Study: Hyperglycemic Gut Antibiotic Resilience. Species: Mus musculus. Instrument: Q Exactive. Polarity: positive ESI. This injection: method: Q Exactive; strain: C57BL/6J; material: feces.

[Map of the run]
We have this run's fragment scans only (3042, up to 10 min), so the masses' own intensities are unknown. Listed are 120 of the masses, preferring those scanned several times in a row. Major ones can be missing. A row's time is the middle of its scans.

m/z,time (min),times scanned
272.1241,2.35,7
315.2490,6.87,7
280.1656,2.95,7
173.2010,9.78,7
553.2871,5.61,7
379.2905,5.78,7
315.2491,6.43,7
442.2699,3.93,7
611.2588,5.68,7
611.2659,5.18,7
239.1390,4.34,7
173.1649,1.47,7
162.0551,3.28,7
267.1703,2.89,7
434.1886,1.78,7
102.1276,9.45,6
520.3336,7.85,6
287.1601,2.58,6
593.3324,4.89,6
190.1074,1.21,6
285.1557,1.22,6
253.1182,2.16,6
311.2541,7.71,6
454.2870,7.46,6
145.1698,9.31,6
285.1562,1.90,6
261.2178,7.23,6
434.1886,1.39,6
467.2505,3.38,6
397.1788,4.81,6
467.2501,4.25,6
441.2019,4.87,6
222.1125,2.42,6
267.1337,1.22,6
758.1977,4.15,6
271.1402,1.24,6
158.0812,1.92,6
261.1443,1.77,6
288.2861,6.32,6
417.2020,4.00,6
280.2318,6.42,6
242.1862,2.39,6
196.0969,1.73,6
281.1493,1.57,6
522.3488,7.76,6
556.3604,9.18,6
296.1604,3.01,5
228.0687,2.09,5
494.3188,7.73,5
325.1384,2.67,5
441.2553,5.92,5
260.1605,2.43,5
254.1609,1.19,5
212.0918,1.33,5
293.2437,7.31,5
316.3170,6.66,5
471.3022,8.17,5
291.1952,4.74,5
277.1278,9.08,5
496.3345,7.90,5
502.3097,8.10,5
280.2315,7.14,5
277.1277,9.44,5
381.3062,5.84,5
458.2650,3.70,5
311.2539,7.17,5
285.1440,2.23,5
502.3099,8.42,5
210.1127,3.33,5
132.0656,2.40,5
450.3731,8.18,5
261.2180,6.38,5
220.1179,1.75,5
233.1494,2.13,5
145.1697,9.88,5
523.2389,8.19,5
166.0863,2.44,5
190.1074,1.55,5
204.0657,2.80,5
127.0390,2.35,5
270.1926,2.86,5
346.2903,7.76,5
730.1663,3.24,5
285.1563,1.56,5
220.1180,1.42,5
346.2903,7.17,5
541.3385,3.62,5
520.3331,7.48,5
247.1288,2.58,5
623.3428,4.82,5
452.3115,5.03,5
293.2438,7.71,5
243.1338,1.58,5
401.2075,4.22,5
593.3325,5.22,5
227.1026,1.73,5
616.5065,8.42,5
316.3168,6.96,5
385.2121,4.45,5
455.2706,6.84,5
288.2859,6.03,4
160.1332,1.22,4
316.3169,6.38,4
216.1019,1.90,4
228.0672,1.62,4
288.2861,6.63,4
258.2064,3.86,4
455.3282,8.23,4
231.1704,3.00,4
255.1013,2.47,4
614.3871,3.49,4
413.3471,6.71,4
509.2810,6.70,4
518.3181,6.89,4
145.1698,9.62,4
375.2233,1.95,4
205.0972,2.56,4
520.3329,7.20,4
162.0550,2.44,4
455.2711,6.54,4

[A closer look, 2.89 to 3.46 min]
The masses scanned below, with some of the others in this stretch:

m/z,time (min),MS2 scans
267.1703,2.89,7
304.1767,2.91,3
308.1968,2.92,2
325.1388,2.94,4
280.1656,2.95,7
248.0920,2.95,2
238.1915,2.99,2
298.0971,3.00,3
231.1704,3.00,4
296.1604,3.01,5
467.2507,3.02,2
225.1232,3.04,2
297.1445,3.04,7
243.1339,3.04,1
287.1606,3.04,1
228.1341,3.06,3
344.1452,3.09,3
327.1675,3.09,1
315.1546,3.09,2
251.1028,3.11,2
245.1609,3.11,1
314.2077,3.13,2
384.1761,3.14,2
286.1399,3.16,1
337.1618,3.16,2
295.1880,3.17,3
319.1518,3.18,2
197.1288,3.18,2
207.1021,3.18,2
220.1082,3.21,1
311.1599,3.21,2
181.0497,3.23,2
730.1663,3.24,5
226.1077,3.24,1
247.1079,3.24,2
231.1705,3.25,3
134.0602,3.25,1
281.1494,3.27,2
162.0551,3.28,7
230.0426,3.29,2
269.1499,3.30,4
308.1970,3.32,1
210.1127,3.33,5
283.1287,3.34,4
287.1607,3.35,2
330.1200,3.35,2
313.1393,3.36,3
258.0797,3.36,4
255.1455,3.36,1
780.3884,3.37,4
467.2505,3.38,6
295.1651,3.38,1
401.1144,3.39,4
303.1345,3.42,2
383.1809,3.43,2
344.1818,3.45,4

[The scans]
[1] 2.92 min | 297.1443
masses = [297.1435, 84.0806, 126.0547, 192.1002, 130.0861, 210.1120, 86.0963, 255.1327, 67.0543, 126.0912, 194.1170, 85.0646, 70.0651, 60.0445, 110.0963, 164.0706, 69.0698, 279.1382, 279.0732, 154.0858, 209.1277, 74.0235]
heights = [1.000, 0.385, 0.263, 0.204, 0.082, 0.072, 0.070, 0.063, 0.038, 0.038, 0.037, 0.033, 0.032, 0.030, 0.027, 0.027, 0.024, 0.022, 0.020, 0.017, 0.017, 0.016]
C14H21N2O5+; most likely C14H20N2O5 as [M+H]+. No structure assigned. Likely class: Carboxylic acids and derivatives.
Peak formulas, by exact mass: m/z 60.0445 C2H6NO+ | m/z 67.0543 C5H7+ | m/z 69.0698 C5H9+ | m/z 70.0651 C4H8N+ | m/z 74.0235 C2H4NO2+ | m/z 84.0806 C5H10N+ | m/z 85.0646 C5H9O+ | m/z 86.0963 C5H12N+ | m/z 110.0963 C7H12N+ (loss of C7H9NO5) | m/z 126.0547 C6H8NO2+ (loss of C8H13NO3) | m/z 126.0912 C7H12NO+ (loss of C7H9NO4) | m/z 130.0861 C6H12NO2+ (loss of C8H9NO3) | m/z 154.0858 C8H12NO2+ (loss of C6H9NO3) | m/z 164.0706 C9H10NO2+ (loss of C5H11NO3) | m/z 194.1170 C11H16NO2+ (loss of C3H5NO3) | m/z 209.1277 C11H17N2O2+ (loss of C3H4O3) | m/z 210.1120 C11H16NO3+ (loss of C3H5NO2) | m/z 255.1327 C12H19N2O4+ (loss of C2H2O) | m/z 297.1435 precursor
Chance of each structure for C14H20N2O5 [M+H]+: 10% CC(=O)NC(CCCCn1cc(O)c(=O)cc1C)C(=O)O (in silico) | 7% CC(=O)NC(CCCCn1ccc(=O)c(O)c1C)C(=O)O (in silico) | 83% other

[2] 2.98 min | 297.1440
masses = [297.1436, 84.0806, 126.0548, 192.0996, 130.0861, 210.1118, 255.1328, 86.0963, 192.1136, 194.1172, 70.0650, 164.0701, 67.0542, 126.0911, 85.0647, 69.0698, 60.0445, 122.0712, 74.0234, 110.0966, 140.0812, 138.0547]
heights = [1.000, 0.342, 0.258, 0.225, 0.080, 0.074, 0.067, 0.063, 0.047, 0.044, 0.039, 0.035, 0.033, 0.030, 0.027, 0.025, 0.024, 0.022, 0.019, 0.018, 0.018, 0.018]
C14H21N2O5+; most likely C14H20N2O5 as [M+H]+. No structure assigned. Likely class: Carboxylic acids and derivatives.
Peak formulas, by exact mass: m/z 60.0445 C2H6NO+ | m/z 67.0542 C5H7+ | m/z 69.0698 C5H9+ | m/z 70.0650 C4H8N+ | m/z 74.0234 C2H4NO2+ | m/z 84.0806 C5H10N+ | m/z 85.0647 C5H9O+ | m/z 86.0963 C5H12N+ | m/z 110.0966 C7H12N+ (loss of C7H9NO5) | m/z 126.0548 C6H8NO2+ (loss of C8H13NO3) | m/z 126.0911 C7H12NO+ (loss of C7H9NO4) | m/z 130.0861 C6H12NO2+ (loss of C8H9NO3) | m/z 138.0547 C7H8NO2+ (loss of C7H13NO3) | m/z 164.0701 C9H10NO2+ (loss of C5H11NO3) | m/z 192.1136 C12H16O2+• | m/z 194.1172 C11H16NO2+ (loss of C3H5NO3) | m/z 210.1118 C11H16NO3+ (loss of C3H5NO2) | m/z 255.1328 C12H19N2O4+ (loss of C2H2O) | m/z 297.1436 precursor
Chance of each structure for C14H20N2O5 [M+H]+: 7% CC(=O)NC(CCCCn1cc(O)c(=O)cc1C)C(=O)O (in silico) | 5% CC(=O)NC(CCCCn1ccc(=O)c(O)c1C)C(=O)O (in silico) | 4% CC(=O)NC(CCCCNCC(=O)c1ccco1)C(=O)O (in silico) | 84% other

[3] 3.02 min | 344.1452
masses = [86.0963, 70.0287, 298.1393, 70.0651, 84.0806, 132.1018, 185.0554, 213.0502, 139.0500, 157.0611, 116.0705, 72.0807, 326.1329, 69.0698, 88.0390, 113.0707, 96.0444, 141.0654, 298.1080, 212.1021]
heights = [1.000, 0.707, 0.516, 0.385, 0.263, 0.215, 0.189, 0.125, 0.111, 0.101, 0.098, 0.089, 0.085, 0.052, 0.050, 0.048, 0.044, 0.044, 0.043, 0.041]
Composition C14H22N3O7+; not identified further. This ion alone may not settle the call.
Peak formulas, by exact mass: m/z 69.0698 C5H9+ | m/z 70.0287 C3H4NO+ | m/z 70.0651 C4H8N+ | m/z 72.0807 C4H10N+ | m/z 84.0806 C5H10N+ | m/z 86.0963 C5H12N+ | m/z 88.0390 C3H6NO2+ | m/z 96.0444 C5H6NO+ | m/z 113.0707 C5H9N2O+ | m/z 116.0705 C5H10NO2+ | m/z 132.1018 C6H14NO2+ | m/z 139.0500 C6H7N2O2+ | m/z 141.0654 C6H9N2O2+ | m/z 157.0611 C6H9N2O3+ (loss of C8H13NO4) | m/z 185.0554 C7H9N2O4+ (loss of C7H13NO3) | m/z 212.1021 C9H14N3O3+ (loss of C5H8O4) | m/z 213.0502 C8H9N2O5+ (loss of C6H13NO2) | m/z 298.1393 C13H20N3O5+ (loss of CH2O2) | m/z 326.1329 C14H20N3O6+ (loss of H2O)

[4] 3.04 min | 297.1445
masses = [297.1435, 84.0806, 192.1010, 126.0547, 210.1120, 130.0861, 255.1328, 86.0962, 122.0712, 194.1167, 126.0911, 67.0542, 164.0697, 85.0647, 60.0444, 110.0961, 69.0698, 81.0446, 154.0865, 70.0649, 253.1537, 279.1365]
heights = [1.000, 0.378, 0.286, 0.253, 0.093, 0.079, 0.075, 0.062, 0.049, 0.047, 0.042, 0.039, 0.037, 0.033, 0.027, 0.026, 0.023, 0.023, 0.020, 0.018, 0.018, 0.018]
Composition C14H21N2O5+; not identified further. Likely class: Carboxylic acids and derivatives.
Peak formulas, by exact mass: m/z 60.0444 C2H6NO+ | m/z 67.0542 C5H7+ | m/z 69.0698 C5H9+ | m/z 70.0649 C4H8N+ | m/z 81.0446 C4H5N2+ | m/z 84.0806 C5H10N+ | m/z 85.0647 C5H9O+ | m/z 86.0962 C5H12N+ | m/z 110.0961 C7H12N+ (loss of C7H9NO5) | m/z 126.0547 C6H8NO2+ (loss of C8H13NO3) | m/z 126.0911 C7H12NO+ (loss of C7H9NO4) | m/z 130.0861 C6H12NO2+ (loss of C8H9NO3) | m/z 154.0865 C8H12NO2+ (loss of C6H9NO3) | m/z 164.0697 C9H10NO2+ (loss of C5H11NO3) | m/z 192.1010 C11H14NO2+ (loss of C3H7NO3) | m/z 194.1167 C11H16NO2+ (loss of C3H5NO3) | m/z 210.1120 C11H16NO3+ (loss of C3H5NO2) | m/z 253.1537 C13H21N2O3+ (loss of CO2) | m/z 255.1328 C12H19N2O4+ (loss of C2H2O) | m/z 297.1435 precursor

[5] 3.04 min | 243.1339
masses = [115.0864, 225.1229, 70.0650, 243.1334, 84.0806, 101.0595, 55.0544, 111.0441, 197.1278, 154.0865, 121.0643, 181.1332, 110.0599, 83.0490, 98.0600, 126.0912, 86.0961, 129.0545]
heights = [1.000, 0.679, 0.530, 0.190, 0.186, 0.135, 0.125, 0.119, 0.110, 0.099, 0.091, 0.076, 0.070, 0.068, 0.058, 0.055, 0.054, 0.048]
C11H19N2O4+; most likely C11H18N2O4 as [M+H]+. No structure assigned. Likely class: Carboxylic acids and derivatives.
Peak formulas, by exact mass: m/z 55.0544 C4H7+ (loss of C7H12N2O4) | m/z 70.0650 C4H8N+ (loss of C7H11NO4) | m/z 83.0490 C5H7O+ (loss of C6H12N2O3) | m/z 84.0806 C5H10N+ (loss of C6H9NO4) | m/z 86.0961 C5H12N+ (loss of C6H7NO4) | m/z 98.0600 C5H8NO+ (loss of C6H11NO3) | m/z 101.0595 C5H9O2+ (loss of C6H10N2O2) | m/z 110.0599 C6H8NO+ (loss of C5H11NO3) | m/z 111.0441 C6H7O2+ (loss of C5H12N2O2) | m/z 115.0864 C5H11N2O+ (loss of C6H8O3) | m/z 121.0643 C8H9O+ (loss of C3H10N2O3) | m/z 126.0912 C7H12NO+ (loss of C4H7NO3) | m/z 129.0545 C6H9O3+ (loss of C5H10N2O) | m/z 154.0865 C8H12NO2+ (loss of C3H7NO2) | m/z 181.1332 C10H17N2O+ (loss of CH2O3) | m/z 197.1278 C10H17N2O2+ (loss of CH2O2) | m/z 225.1229 C11H17N2O3+ (loss of H2O) | m/z 243.1334 precursor
Chance of each structure for C11H18N2O4 [M+H]+: 49% 6-oxo-6-[(2-oxopiperidin-3-yl)amino]hexanoic acid, O=C(O)CCCCC(=O)NC1CCCNC1=O | 51% other

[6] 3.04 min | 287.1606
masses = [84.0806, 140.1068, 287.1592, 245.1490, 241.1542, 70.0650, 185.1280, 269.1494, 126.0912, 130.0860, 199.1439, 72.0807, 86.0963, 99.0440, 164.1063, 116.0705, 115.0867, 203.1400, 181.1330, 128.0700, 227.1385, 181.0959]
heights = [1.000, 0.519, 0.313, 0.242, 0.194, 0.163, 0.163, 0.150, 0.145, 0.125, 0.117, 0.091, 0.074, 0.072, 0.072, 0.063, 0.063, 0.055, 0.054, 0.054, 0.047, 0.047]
C13H23N2O5+; most likely C13H22N2O5 as [M+H]+. No structure assigned. Likely class: Carboxylic acids and derivatives.
Peak formulas, by exact mass: m/z 70.0650 C4H8N+ | m/z 72.0807 C4H10N+ | m/z 84.0806 C5H10N+ | m/z 86.0963 C5H12N+ | m/z 99.0440 C5H7O2+ (loss of C8H16N2O3) | m/z 115.0867 C5H11N2O+ (loss of C8H12O4) | m/z 116.0705 C5H10NO2+ (loss of C8H13NO3) | m/z 126.0912 C7H12NO+ (loss of C6H11NO4) | m/z 128.0700 C6H10NO2+ (loss of C7H13NO3) | m/z 130.0860 C6H12NO2+ (loss of C7H11NO3) | m/z 140.1068 C8H14NO+ (loss of C5H9NO4) | m/z 164.1063 C10H14NO+ (loss of C3H9NO4) | m/z 181.1330 C10H17N2O+ (loss of C3H6O4) | m/z 185.1280 C9H17N2O2+ (loss of C4H6O3) | m/z 199.1439 C10H19N2O2+ (loss of C3H4O3) | m/z 227.1385 C11H19N2O3+ (loss of C2H4O2) | m/z 241.1542 C12H21N2O3+ (loss of CH2O2) | m/z 245.1490 C11H21N2O4+ (loss of C2H2O) | m/z 269.1494 C13H21N2O4+ (loss of H2O) | m/z 287.1592 precursor
Chance of each structure for C13H22N2O5 [M+H]+: 19% CC(=O)NC(CCCCN1CCCC1C(=O)O)C(=O)O (in silico) | 81% other

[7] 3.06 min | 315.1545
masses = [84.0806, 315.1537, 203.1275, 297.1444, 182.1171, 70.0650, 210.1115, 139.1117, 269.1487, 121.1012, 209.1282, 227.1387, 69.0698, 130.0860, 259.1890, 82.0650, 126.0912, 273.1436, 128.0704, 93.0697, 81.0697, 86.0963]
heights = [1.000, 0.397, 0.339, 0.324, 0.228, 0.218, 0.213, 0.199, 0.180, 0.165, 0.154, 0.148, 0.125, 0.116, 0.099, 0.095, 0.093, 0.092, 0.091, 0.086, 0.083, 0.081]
Tentative composition C14H23N2O6+.
Peak formulas, by exact mass: m/z 69.0698 C5H9+ | m/z 70.0650 C4H8N+ | m/z 81.0697 C6H9+ | m/z 82.0650 C5H8N+ | m/z 84.0806 C5H10N+ | m/z 86.0963 C5H12N+ | m/z 93.0697 C7H9+ | m/z 121.1012 C9H13+ (loss of C5H10N2O6) | m/z 126.0912 C7H12NO+ (loss of C7H11NO5) | m/z 128.0704 C6H10NO2+ (loss of C8H13NO4) | m/z 130.0860 C6H12NO2+ (loss of C8H11NO4) | m/z 139.1117 C9H15O+ (loss of C5H8N2O5) | m/z 182.1171 C10H16NO2+ (loss of C4H7NO4) | m/z 203.1275 C10H19O4+ (loss of C4H4N2O2) | m/z 209.1282 C11H17N2O2+ (loss of C3H6O4) | m/z 210.1115 C11H16NO3+ (loss of C3H7NO3) | m/z 227.1387 C11H19N2O3+ (loss of C3H4O3) | m/z 269.1487 C13H21N2O4+ (loss of CH2O2) | m/z 273.1436 C12H21N2O5+ (loss of C2H2O) | m/z 297.1444 C14H21N2O5+ (loss of H2O) | m/z 315.1537 precursor
Chance of each structure: 18% CC(=O)NC(CCCCNC(CCCC(=O)O)C(=O)O)C(=O)O as [M+H-H2O]+ (in silico) | 5% CC(=O)NC(CCCCN1C(C)=C(O)C(=O)C1(C)O)C(=O)O as [M+H]+ | 77% other

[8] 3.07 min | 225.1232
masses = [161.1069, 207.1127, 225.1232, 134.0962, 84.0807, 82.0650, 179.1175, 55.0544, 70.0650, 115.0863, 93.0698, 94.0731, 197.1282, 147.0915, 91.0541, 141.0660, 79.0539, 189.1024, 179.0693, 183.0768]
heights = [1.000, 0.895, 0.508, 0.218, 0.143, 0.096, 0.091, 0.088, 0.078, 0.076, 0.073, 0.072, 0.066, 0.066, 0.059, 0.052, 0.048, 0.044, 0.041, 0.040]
Comes out with scan 5, and together they fit one molecule, C11H18N2O4, as [M+H]+ there and [M+H-H2O]+ here. That would make the ion C11H17N2O3+.
Peak formulas, by exact mass: m/z 55.0544 C4H7+ (loss of C7H10N2O3) | m/z 70.0650 C4H8N+ (loss of C7H9NO3) | m/z 79.0539 C6H7+ (loss of C5H10N2O3) | m/z 82.0650 C5H8N+ (loss of C6H9NO3) | m/z 84.0807 C5H10N+ (loss of C6H7NO3) | m/z 91.0541 C7H7+ (loss of C4H10N2O3) | m/z 93.0698 C7H9+ (loss of C4H8N2O3) | m/z 115.0863 C5H11N2O+ (loss of C6H6O2) | m/z 134.0962 C9H12N+ (loss of C2H5NO3) | m/z 141.0660 C6H9N2O2+ (loss of C5H8O) | m/z 147.0915 C9H11N2+ (loss of C2H6O3) | m/z 161.1069 C10H13N2+ (loss of CH2O2 + H2O) | m/z 179.0693 C10H11O3+ (loss of CH6N2) | m/z 179.1175 C10H15N2O+ (loss of CH2O2) | m/z 183.0768 C8H11N2O3+ (loss of C3H6) | m/z 189.1024 C11H13N2O+ (loss of 2 H2O) | m/z 197.1282 C10H17N2O2+ (loss of CO) | m/z 207.1127 C11H15N2O2+ (loss of H2O) | m/z 225.1232 precursor

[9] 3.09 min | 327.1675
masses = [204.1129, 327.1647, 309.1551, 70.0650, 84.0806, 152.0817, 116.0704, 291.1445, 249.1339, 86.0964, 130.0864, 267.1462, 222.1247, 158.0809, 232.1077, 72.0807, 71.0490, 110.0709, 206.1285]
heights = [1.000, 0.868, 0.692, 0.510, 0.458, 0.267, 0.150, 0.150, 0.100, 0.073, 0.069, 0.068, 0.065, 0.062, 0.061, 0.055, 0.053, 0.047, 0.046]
C14H23N4O5+; most likely C14H22N4O5 as [M+H]+. No structure assigned. Likely class: Carboxylic acids and derivatives.
Peak formulas, by exact mass: m/z 70.0650 C4H8N+ | m/z 71.0490 C4H7O+ | m/z 72.0807 C4H10N+ | m/z 84.0806 C5H10N+ | m/z 86.0964 C5H12N+ | m/z 110.0709 C5H8N3+ | m/z 116.0704 C5H10NO2+ | m/z 130.0864 C6H12NO2+ (loss of C8H11N3O3) | m/z 152.0817 C7H10N3O+ (loss of C7H13NO4) | m/z 158.0809 C7H12NO3+ (loss of C7H11N3O2) | m/z 204.1129 C11H14N3O+ (loss of C3H9NO4) | m/z 206.1285 C11H16N3O+ (loss of C3H7NO4) | m/z 232.1077 C12H14N3O2+ | m/z 249.1339 C12H17N4O2+ (loss of C2H6O3) | m/z 291.1445 C14H19N4O3+ (loss of 2 H2O) | m/z 309.1551 C14H21N4O4+ (loss of H2O) | m/z 327.1647 precursor

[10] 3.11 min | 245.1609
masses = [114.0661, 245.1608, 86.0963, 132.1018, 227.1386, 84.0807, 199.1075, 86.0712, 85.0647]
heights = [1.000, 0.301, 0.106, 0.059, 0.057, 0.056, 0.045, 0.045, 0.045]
C10H21N4O3+; most likely C10H20N4O3 as [M+H]+. No structure assigned. Likely class: Carboxylic acids and derivatives.
Peak formulas, by exact mass: m/z 84.0807 C5H10N+ (loss of C5H11N3O3) | m/z 85.0647 C5H9O+ (loss of C5H12N4O2) | m/z 86.0712 C3H8N3+ (loss of C7H13NO3) | m/z 86.0963 C5H12N+ (loss of C5H9N3O3) | m/z 114.0661 C4H8N3O+ (loss of C6H13NO2) | m/z 132.1018 C6H14NO2+ (loss of C4H7N3O) | m/z 199.1075 C9H15N2O3+ (loss of CH6N2) | m/z 245.1608 precursor
Chance of each structure for C10H20N4O3 [M+H]+: 11% CCC(C)C(NC(=O)CN(C)C(=N)N)C(=O)O | 10% CC(C)CC(NC(=O)CN(C)C(=N)N)C(=O)O | 79% other

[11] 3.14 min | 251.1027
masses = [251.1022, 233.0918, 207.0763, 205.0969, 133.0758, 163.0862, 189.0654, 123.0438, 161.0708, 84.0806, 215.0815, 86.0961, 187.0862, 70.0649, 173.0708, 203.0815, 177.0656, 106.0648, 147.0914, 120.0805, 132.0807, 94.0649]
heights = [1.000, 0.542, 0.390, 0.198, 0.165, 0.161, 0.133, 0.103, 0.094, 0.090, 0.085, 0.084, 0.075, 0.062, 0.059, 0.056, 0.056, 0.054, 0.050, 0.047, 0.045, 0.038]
Composition C12H15N2O4+; not identified further.
Peak formulas, by exact mass: m/z 70.0649 C4H8N+ (loss of C8H7NO4) | m/z 84.0806 C5H10N+ (loss of C7H5NO4) | m/z 94.0649 C6H8N+ (loss of C6H7NO4) | m/z 106.0648 C7H8N+ (loss of C5H7NO4) | m/z 120.0805 C8H10N+ (loss of C4H5NO4) | m/z 123.0438 C7H7O2+ (loss of C5H8N2O2) | m/z 132.0807 C9H10N+ (loss of C3H5NO4) | m/z 133.0758 C8H9N2+ (loss of C4H6O4) | m/z 147.0914 C9H11N2+ (loss of C3H4O4) | m/z 161.0708 C9H9N2O+ (loss of C3H6O3) | m/z 163.0862 C9H11N2O+ (loss of C3H4O3) | m/z 173.0708 C10H9N2O+ (loss of C2H6O3) | m/z 177.0656 C9H9N2O2+ (loss of C3H6O2) | m/z 187.0862 C11H11N2O+ (loss of CH2O2 + H2O) | m/z 189.0654 C10H9N2O2+ (loss of C2H6O2) | m/z 203.0815 C11H11N2O2+ (loss of CH4O2) | m/z 205.0969 C11H13N2O2+ (loss of CH2O2) | m/z 207.0763 C10H11N2O3+ (loss of C2H4O) | m/z 215.0815 C12H11N2O2+ (loss of 2 H2O) | m/z 233.0918 C12H13N2O3+ (loss of H2O) | m/z 251.1022 precursor

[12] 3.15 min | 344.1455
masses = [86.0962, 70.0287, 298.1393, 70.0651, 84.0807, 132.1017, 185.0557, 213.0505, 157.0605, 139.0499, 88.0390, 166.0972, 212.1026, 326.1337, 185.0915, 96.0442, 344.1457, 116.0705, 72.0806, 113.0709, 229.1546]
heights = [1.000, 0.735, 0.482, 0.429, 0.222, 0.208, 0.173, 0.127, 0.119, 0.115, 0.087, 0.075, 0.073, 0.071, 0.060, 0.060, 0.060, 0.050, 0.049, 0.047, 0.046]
Composition C14H22N3O7+; not identified further. This ion alone may not settle the call.
Peak formulas, by exact mass: m/z 70.0287 C3H4NO+ | m/z 70.0651 C4H8N+ | m/z 72.0806 C4H10N+ | m/z 84.0807 C5H10N+ | m/z 86.0962 C5H12N+ | m/z 88.0390 C3H6NO2+ | m/z 96.0442 C5H6NO+ | m/z 113.0709 C5H9N2O+ | m/z 116.0705 C5H10NO2+ | m/z 132.1017 C6H14NO2+ | m/z 139.0499 C6H7N2O2+ | m/z 157.0605 C6H9N2O3+ (loss of C8H13NO4) | m/z 166.0972 C8H12N3O+ (loss of C6H10O6) | m/z 185.0557 C7H9N2O4+ (loss of C7H13NO3) | m/z 185.0915 C8H13N2O3+ (loss of C6H9NO4) | m/z 212.1026 C9H14N3O3+ (loss of C5H8O4) | m/z 213.0505 C8H9N2O5+ (loss of C6H13NO2) | m/z 229.1546 C11H21N2O3+ (loss of C3HNO4) | m/z 298.1393 C13H20N3O5+ (loss of CH2O2) | m/z 326.1337 C14H20N3O6+ (loss of H2O) | m/z 344.1457 precursor

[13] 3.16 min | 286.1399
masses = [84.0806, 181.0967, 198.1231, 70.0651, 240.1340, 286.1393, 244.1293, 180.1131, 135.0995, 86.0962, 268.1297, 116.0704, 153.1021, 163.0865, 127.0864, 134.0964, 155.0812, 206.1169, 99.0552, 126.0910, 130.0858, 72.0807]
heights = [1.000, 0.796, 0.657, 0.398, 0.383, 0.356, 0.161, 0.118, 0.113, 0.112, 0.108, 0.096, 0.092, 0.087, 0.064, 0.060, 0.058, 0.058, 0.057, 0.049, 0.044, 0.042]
C12H20N3O5+; most likely C12H19N3O5 as [M+H]+. No structure assigned. Likely class: Carboxylic acids and derivatives.
Peak formulas, by exact mass: m/z 70.0651 C4H8N+ | m/z 72.0807 C4H10N+ | m/z 84.0806 C5H10N+ | m/z 86.0962 C5H12N+ | m/z 99.0552 C4H7N2O+ (loss of C8H13NO4) | m/z 116.0704 C5H10NO2+ (loss of C7H10N2O3) | m/z 126.0910 C7H12NO+ (loss of C5H8N2O4) | m/z 127.0864 C6H11N2O+ (loss of C6H9NO4) | m/z 130.0858 C6H12NO2+ (loss of C6H8N2O3) | m/z 134.0964 C9H12N+ (loss of C3H8N2O5) | m/z 153.1021 C8H13N2O+ (loss of C4H7NO4) | m/z 155.0812 C7H11N2O2+ (loss of C5H9NO3) | m/z 163.0865 C9H11N2O+ (loss of C3H9NO4) | m/z 180.1131 C9H14N3O+ (loss of C3H6O4) | m/z 181.0967 C9H13N2O2+ (loss of C3H7NO3) | m/z 198.1231 C9H16N3O2+ (loss of C3H4O3) | m/z 240.1340 C11H18N3O3+ (loss of CH2O2) | m/z 244.1293 C10H18N3O4+ (loss of C2H2O) | m/z 268.1297 C12H18N3O4+ (loss of H2O) | m/z 286.1393 precursor

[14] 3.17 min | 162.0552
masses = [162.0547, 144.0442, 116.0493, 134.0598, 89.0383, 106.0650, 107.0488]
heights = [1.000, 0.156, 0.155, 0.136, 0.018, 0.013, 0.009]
Composition C9H8NO2+; not identified further. Likely class: Quinolines and derivatives.
Peak formulas, by exact mass: m/z 89.0383 C7H5+ (loss of C2H3NO2) | m/z 106.0650 C7H8N+ (loss of C2O2) | m/z 107.0488 C7H7O+ (loss of C2HNO) | m/z 116.0493 C8H6N+ (loss of CH2O2) | m/z 134.0598 C8H8NO+ (loss of CO) | m/z 144.0442 C9H6NO+ (loss of H2O) | m/z 162.0547 precursor

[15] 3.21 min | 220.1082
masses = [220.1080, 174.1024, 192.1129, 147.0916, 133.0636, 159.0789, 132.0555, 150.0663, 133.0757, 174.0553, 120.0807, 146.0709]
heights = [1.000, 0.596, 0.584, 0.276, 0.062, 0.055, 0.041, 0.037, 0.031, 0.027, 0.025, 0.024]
C11H14N3O2+; most likely C11H13N3O2 as [M+H]+. No structure assigned.
Peak formulas, by exact mass: m/z 120.0807 C8H10N+ (loss of C3H4N2O2) | m/z 132.0555 C7H6N3+ (loss of C4H8O2) | m/z 133.0636 C7H7N3+• | m/z 133.0757 C8H9N2+ (loss of C3H5NO2) | m/z 146.0709 C8H8N3+ (loss of C3H6O2) | m/z 147.0916 C9H11N2+ (loss of C2H3NO2) | m/z 150.0663 C7H8N3O+ (loss of C4H6O) | m/z 174.0553 C10H8NO2+ (loss of CH6N2) | m/z 174.1024 C10H12N3+ (loss of CH2O2) | m/z 192.1129 C10H14N3O+ (loss of CO) | m/z 220.1080 precursor

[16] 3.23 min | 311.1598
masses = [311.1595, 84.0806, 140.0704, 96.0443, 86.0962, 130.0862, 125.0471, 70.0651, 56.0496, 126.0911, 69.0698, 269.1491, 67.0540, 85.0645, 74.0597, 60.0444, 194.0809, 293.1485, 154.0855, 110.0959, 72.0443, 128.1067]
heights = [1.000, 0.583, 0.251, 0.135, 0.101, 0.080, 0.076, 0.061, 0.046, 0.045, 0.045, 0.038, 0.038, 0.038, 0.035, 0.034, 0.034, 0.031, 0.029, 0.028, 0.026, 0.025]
C15H23N2O5+; most likely C15H22N2O5 as [M+H]+. No structure assigned. Likely class: Carboxylic acids and derivatives.
Peak formulas, by exact mass: m/z 56.0496 C3H6N+ | m/z 60.0444 C2H6NO+ | m/z 67.0540 C5H7+ | m/z 69.0698 C5H9+ | m/z 70.0651 C4H8N+ | m/z 72.0443 C3H6NO+ | m/z 74.0597 C3H8NO+ | m/z 84.0806 C5H10N+ | m/z 85.0645 C5H9O+ | m/z 86.0962 C5H12N+ | m/z 96.0443 C5H6NO+ | m/z 110.0959 C7H12N+ | m/z 125.0471 C6H7NO2+• | m/z 126.0911 C7H12NO+ (loss of C8H11NO4) | m/z 128.1067 C7H14NO+ (loss of C8H9NO4) | m/z 130.0862 C6H12NO2+ (loss of C9H11NO3) | m/z 140.0704 C7H10NO2+ (loss of C8H13NO3) | m/z 154.0855 C8H12NO2+ (loss of C7H11NO3) | m/z 194.0809 C10H12NO3+ (loss of C5H11NO2) | m/z 269.1491 C13H21N2O4+ (loss of C2H2O) | m/z 293.1485 C15H21N2O4+ (loss of H2O) | m/z 311.1595 precursor

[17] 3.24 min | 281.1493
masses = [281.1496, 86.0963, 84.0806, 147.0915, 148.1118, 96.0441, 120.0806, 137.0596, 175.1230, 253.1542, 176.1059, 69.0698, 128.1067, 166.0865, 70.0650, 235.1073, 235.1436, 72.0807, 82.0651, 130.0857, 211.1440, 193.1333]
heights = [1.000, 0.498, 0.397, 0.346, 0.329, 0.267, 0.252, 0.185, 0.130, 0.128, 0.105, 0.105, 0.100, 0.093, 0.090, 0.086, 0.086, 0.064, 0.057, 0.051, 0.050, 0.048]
C14H21N2O4+; most likely C14H20N2O4 as [M+H]+. No structure assigned.
Peak formulas, by exact mass: m/z 69.0698 C5H9+ | m/z 70.0650 C4H8N+ | m/z 72.0807 C4H10N+ | m/z 82.0651 C5H8N+ (loss of C9H13NO4) | m/z 84.0806 C5H10N+ (loss of C9H11NO4) | m/z 86.0963 C5H12N+ (loss of C9H9NO4) | m/z 96.0441 C5H6NO+ (loss of C9H15NO3) | m/z 120.0806 C8H10N+ (loss of C6H11NO4) | m/z 128.1067 C7H14NO+ (loss of C7H7NO3) | m/z 130.0857 C6H12NO2+ (loss of C8H9NO2) | m/z 137.0596 C8H9O2+ (loss of C6H12N2O2) | m/z 147.0915 C9H11N2+ (loss of C5H10O4) | m/z 148.1118 C10H14N+ (loss of C4H7NO4) | m/z 166.0865 C9H12NO2+ (loss of C5H9NO2) | m/z 175.1230 C11H15N2+ (loss of C3H6O4) | m/z 176.1059 C11H14NO+ (loss of C3H7NO3) | m/z 193.1333 C11H17N2O+ (loss of C3H4O3) | m/z 211.1440 C11H19N2O2+ (loss of C3H2O2) | m/z 235.1073 C12H15N2O3+ (loss of C2H6O) | m/z 235.1436 C13H19N2O2+ (loss of CH2O2) | m/z 253.1542 C13H21N2O3+ (loss of CO) | m/z 281.1496 precursor
Chance of each structure for C14H20N2O4 [M+H]+: 9% CC(=O)NC(CCCCn1c(C)ccc1C=O)C(=O)O (in silico) | 3% CC(=O)NC1C=CC(CCC(NC(C)=O)C(=O)O)C=C1 | 88% other

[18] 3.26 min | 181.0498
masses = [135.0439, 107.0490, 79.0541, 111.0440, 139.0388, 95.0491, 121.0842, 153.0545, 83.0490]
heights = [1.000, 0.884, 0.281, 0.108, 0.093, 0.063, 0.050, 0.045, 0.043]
Level 3: related to the [M+H-H2O]+ ion of Tropic acid, O=C(O)C(CO)c1ccccc1, with +O2 (+31.9898 Da). 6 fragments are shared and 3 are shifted. Ion formula C9H9O4+. Suggests two more oxygens. The formula is firmer than the structure.
Peak formulas, by exact mass: m/z 79.0541 C6H7+ (loss of C3H2O4) | m/z 95.0491 C6H7O+ (loss of C3H2O3) | m/z 107.0490 C7H7O+ (loss of C2H2O3) | m/z 111.0440 C6H7O2+ (loss of C3H2O2) | m/z 135.0439 C8H7O2+ (loss of CH2O2) | m/z 139.0388 C7H7O3+ (loss of C2H2O) | m/z 153.0545 C8H9O3+ (loss of CO)

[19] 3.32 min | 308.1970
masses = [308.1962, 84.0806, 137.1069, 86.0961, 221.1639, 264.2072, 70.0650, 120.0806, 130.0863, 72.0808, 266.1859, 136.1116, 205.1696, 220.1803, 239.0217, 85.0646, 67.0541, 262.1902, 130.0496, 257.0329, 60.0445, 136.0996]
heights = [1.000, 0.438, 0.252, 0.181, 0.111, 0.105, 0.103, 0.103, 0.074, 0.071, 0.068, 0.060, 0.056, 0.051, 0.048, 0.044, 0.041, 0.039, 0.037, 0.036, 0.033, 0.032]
Tentative composition C16H26N3O3+.
Peak formulas, by exact mass: m/z 60.0445 C2H6NO+ | m/z 67.0541 C5H7+ | m/z 70.0650 C4H8N+ | m/z 72.0808 C4H10N+ | m/z 84.0806 C5H10N+ | m/z 85.0646 C5H9O+ | m/z 86.0961 C5H12N+ | m/z 120.0806 C8H10N+ (loss of C8H16N2O3) | m/z 130.0496 C5H8NO3+ (loss of C11H18N2) | m/z 130.0863 C6H12NO2+ (loss of C10H14N2O) | m/z 136.1116 C9H14N+ (loss of C7H12N2O3) | m/z 137.1069 C8H13N2+ (loss of C8H13NO3) | m/z 205.1696 C13H21N2+ (loss of C3H5NO3) | m/z 220.1803 C13H22N3+ (loss of C3H4O3) | m/z 221.1639 C13H21N2O+ (loss of C3H5NO2) | m/z 262.1902 C15H24N3O+ (loss of CH2O2) | m/z 264.2072 C15H26N3O+ (loss of CO2) | m/z 266.1859 C14H24N3O2+ (loss of C2H2O) | m/z 308.1962 precursor

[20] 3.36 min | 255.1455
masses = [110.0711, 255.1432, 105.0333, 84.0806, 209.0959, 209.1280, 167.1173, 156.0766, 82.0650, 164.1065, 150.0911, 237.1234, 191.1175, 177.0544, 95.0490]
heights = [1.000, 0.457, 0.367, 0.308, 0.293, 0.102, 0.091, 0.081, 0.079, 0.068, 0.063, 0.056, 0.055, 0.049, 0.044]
C11H19N4O3+; most likely C11H18N4O3 as [M+H]+. No structure assigned. Likely class: Carboxylic acids and derivatives.
Peak formulas, by exact mass: m/z 82.0650 C5H8N+ (loss of C6H11N3O3) | m/z 84.0806 C5H10N+ (loss of C6H9N3O3) | m/z 95.0490 C6H7O+ (loss of C5H12N4O2) | m/z 105.0333 C7H5O+ (loss of C4H14N4O2) | m/z 110.0711 C5H8N3+ (loss of C6H11NO3) | m/z 150.0911 C9H12NO+ (loss of C2H7N3O2) | m/z 156.0766 C6H10N3O2+ (loss of C5H9NO) | m/z 164.1065 C10H14NO+ (loss of CH5N3O2) | m/z 167.1173 C9H15N2O+ (loss of C2H4N2O2) | m/z 255.1432 precursor

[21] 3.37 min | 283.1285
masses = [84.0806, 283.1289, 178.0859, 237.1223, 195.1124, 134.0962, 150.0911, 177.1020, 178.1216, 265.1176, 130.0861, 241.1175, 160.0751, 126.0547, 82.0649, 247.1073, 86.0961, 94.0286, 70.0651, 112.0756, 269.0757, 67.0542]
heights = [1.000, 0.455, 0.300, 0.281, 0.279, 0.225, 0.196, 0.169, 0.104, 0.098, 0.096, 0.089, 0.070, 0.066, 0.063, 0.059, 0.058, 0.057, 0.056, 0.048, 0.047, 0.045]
C13H19N2O5+; most likely C13H18N2O5 as [M+H]+. No structure assigned. Likely class: Carboxylic acids and derivatives.
Peak formulas, by exact mass: m/z 67.0542 C5H7+ | m/z 70.0651 C4H8N+ | m/z 82.0649 C5H8N+ | m/z 84.0806 C5H10N+ (loss of C8H9NO5) | m/z 86.0961 C5H12N+ (loss of C8H7NO5) | m/z 94.0286 C5H4NO+ (loss of C8H15NO4) | m/z 112.0756 C6H10NO+ (loss of C7H9NO4) | m/z 126.0547 C6H8NO2+ (loss of C7H11NO3) | m/z 130.0861 C6H12NO2+ (loss of C7H7NO3) | m/z 134.0962 C9H12N+ (loss of C4H7NO5) | m/z 150.0911 C9H12NO+ (loss of C4H7NO4) | m/z 160.0751 C10H10NO+ (loss of C3H9NO4) | m/z 177.1020 C10H13N2O+ (loss of C3H6O4) | m/z 178.0859 C10H12NO2+ (loss of C3H7NO3) | m/z 178.1216 C11H16NO+ (loss of C2H3NO4) | m/z 195.1124 C10H15N2O2+ (loss of C3H4O3) | m/z 237.1223 C12H17N2O3+ (loss of CH2O2) | m/z 241.1175 C11H17N2O4+ (loss of C2H2O) | m/z 247.1073 C13H15N2O3+ (loss of 2 H2O) | m/z 265.1176 C13H17N2O4+ (loss of H2O) | m/z 283.1289 precursor

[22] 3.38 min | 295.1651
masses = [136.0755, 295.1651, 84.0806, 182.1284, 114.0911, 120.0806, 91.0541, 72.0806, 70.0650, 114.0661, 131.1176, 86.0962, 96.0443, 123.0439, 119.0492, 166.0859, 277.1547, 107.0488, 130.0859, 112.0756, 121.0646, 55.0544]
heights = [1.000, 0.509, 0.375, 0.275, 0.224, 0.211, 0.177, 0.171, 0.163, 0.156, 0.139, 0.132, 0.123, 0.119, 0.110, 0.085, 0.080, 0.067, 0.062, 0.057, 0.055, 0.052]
Tentative composition C15H23N2O4+.
Peak formulas, by exact mass: m/z 55.0544 C4H7+ | m/z 70.0650 C4H8N+ | m/z 72.0806 C4H10N+ | m/z 84.0806 C5H10N+ | m/z 86.0962 C5H12N+ | m/z 91.0541 C7H7+ | m/z 96.0443 C5H6NO+ (loss of C10H17NO3) | m/z 107.0488 C7H7O+ (loss of C8H16N2O3) | m/z 112.0756 C6H10NO+ (loss of C9H13NO3) | m/z 114.0911 C6H12NO+ (loss of C9H11NO3) | m/z 119.0492 C8H7O+ (loss of C7H16N2O3) | m/z 120.0806 C8H10N+ (loss of C7H13NO4) | m/z 121.0646 C8H9O+ (loss of C7H14N2O3) | m/z 123.0439 C7H7O2+ (loss of C8H16N2O2) | m/z 130.0859 C6H12NO2+ (loss of C9H11NO2) | m/z 131.1176 C6H15N2O+ (loss of C9H8O3) | m/z 136.0755 C8H10NO+ (loss of C7H13NO3) | m/z 166.0859 C9H12NO2+ (loss of C6H11NO2) | m/z 277.1547 C15H21N2O3+ (loss of H2O) | m/z 295.1651 precursor

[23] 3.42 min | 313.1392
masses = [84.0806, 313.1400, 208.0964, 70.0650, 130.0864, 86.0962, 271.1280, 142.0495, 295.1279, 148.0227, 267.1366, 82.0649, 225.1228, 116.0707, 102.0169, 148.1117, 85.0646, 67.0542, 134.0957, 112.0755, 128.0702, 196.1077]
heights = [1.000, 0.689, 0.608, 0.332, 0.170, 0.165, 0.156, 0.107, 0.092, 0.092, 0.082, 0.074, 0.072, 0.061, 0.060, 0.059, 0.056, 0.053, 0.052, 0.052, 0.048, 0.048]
C14H21N2O6+; most likely C14H20N2O6 as [M+H]+. No structure assigned. Likely class: Carboxylic acids and derivatives.
Peak formulas, by exact mass: m/z 67.0542 C5H7+ | m/z 70.0650 C4H8N+ | m/z 82.0649 C5H8N+ | m/z 84.0806 C5H10N+ | m/z 85.0646 C5H9O+ | m/z 86.0962 C5H12N+ | m/z 112.0755 C6H10NO+ | m/z 116.0707 C5H10NO2+ (loss of C9H11NO4) | m/z 128.0702 C6H10NO2+ (loss of C8H11NO4) | m/z 130.0864 C6H12NO2+ (loss of C8H9NO4) | m/z 134.0957 C9H12N+ (loss of C5H9NO6) | m/z 142.0495 C6H8NO3+ (loss of C8H13NO3) | m/z 148.1117 C10H14N+ (loss of C4H7NO6) | m/z 208.0964 C11H14NO3+ (loss of C3H7NO3) | m/z 225.1228 C11H17N2O3+ (loss of C3H4O3) | m/z 271.1280 C12H19N2O5+ (loss of C2H2O) | m/z 295.1279 C14H19N2O5+ (loss of H2O) | m/z 313.1400 precursor
Chance of each structure for C14H20N2O6 [M+H]+: 5% CC(=O)NC(CCCCNC=C1C(=O)CCOC1=O)C(=O)O (in silico) | 5% CC(=O)NC(CCCCn1cc(O)c(=O)cc1CO)C(=O)O (in silico) | 90% other

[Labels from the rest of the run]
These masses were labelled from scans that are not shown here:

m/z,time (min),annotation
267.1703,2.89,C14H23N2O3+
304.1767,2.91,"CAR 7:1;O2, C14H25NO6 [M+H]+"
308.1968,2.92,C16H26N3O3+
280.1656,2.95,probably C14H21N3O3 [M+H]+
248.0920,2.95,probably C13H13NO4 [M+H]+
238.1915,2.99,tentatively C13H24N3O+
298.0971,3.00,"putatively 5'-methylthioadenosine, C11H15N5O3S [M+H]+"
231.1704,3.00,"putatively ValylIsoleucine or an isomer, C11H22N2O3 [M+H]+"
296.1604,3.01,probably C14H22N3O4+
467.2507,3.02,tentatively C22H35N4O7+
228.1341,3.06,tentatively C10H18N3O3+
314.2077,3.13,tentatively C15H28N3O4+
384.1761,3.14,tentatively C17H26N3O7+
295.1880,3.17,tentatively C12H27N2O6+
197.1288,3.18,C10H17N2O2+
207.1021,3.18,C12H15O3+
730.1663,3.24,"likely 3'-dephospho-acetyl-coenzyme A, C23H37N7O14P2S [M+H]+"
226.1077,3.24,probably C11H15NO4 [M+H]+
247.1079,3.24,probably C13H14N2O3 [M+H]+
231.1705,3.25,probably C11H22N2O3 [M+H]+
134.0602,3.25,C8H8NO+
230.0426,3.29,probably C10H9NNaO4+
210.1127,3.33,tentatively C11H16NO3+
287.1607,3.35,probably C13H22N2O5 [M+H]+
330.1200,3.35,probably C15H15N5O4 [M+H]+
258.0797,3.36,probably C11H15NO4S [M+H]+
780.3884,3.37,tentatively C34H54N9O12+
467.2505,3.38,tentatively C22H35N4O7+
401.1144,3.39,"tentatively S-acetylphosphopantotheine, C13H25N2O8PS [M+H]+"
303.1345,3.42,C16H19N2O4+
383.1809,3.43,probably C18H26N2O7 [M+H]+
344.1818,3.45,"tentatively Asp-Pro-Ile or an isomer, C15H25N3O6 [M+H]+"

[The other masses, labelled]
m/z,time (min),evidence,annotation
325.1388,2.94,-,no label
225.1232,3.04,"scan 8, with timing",probably [M+H-H2O]+ of the molecule that gives 243.1339 (C11H18N2O4)
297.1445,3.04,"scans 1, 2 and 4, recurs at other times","probably C14H20N2O5 [M+H]+ (perhaps background, or a peak's tail)"
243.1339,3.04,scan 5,probably C11H18N2O4 [M+H]+
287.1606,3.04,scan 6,probably C13H22N2O5 [M+H]+
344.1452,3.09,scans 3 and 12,probably C14H22N3O7+
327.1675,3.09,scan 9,probably C14H22N4O5 [M+H]+
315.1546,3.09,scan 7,tentatively C14H23N2O6+
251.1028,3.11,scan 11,C12H15N2O4+
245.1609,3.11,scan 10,probably C10H20N4O3 [M+H]+
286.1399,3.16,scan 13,probably C12H19N3O5 [M+H]+
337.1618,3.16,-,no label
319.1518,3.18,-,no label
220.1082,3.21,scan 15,probably C11H13N3O2 [M+H]+
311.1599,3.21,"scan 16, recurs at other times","probably C15H22N2O5 [M+H]+ (perhaps background, or a peak's tail)"
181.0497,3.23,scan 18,C9H9O4+
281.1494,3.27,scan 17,probably C14H20N2O4 [M+H]+
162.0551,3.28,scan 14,C9H8NO2+
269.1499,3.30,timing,probably [M+H-H2O]+ of the molecule that gives 287.1607 (C13H22N2O5)
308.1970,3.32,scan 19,tentatively C16H26N3O3+
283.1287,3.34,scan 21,probably C13H18N2O5 [M+H]+
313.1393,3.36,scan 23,probably C14H20N2O6 [M+H]+
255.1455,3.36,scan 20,probably C11H18N4O3 [M+H]+
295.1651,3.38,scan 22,tentatively C15H23N2O4+

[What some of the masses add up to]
- At 3.04 min, 2 masses probably come from one molecule, C11H18N2O4: 243.1339 [M+H]+ and 225.1232 [M+H-H2O]+.
- At 3.35 min, 2 masses probably come from one molecule, C13H22N2O5: 287.1607 [M+H]+ and 269.1499 [M+H-H2O]+.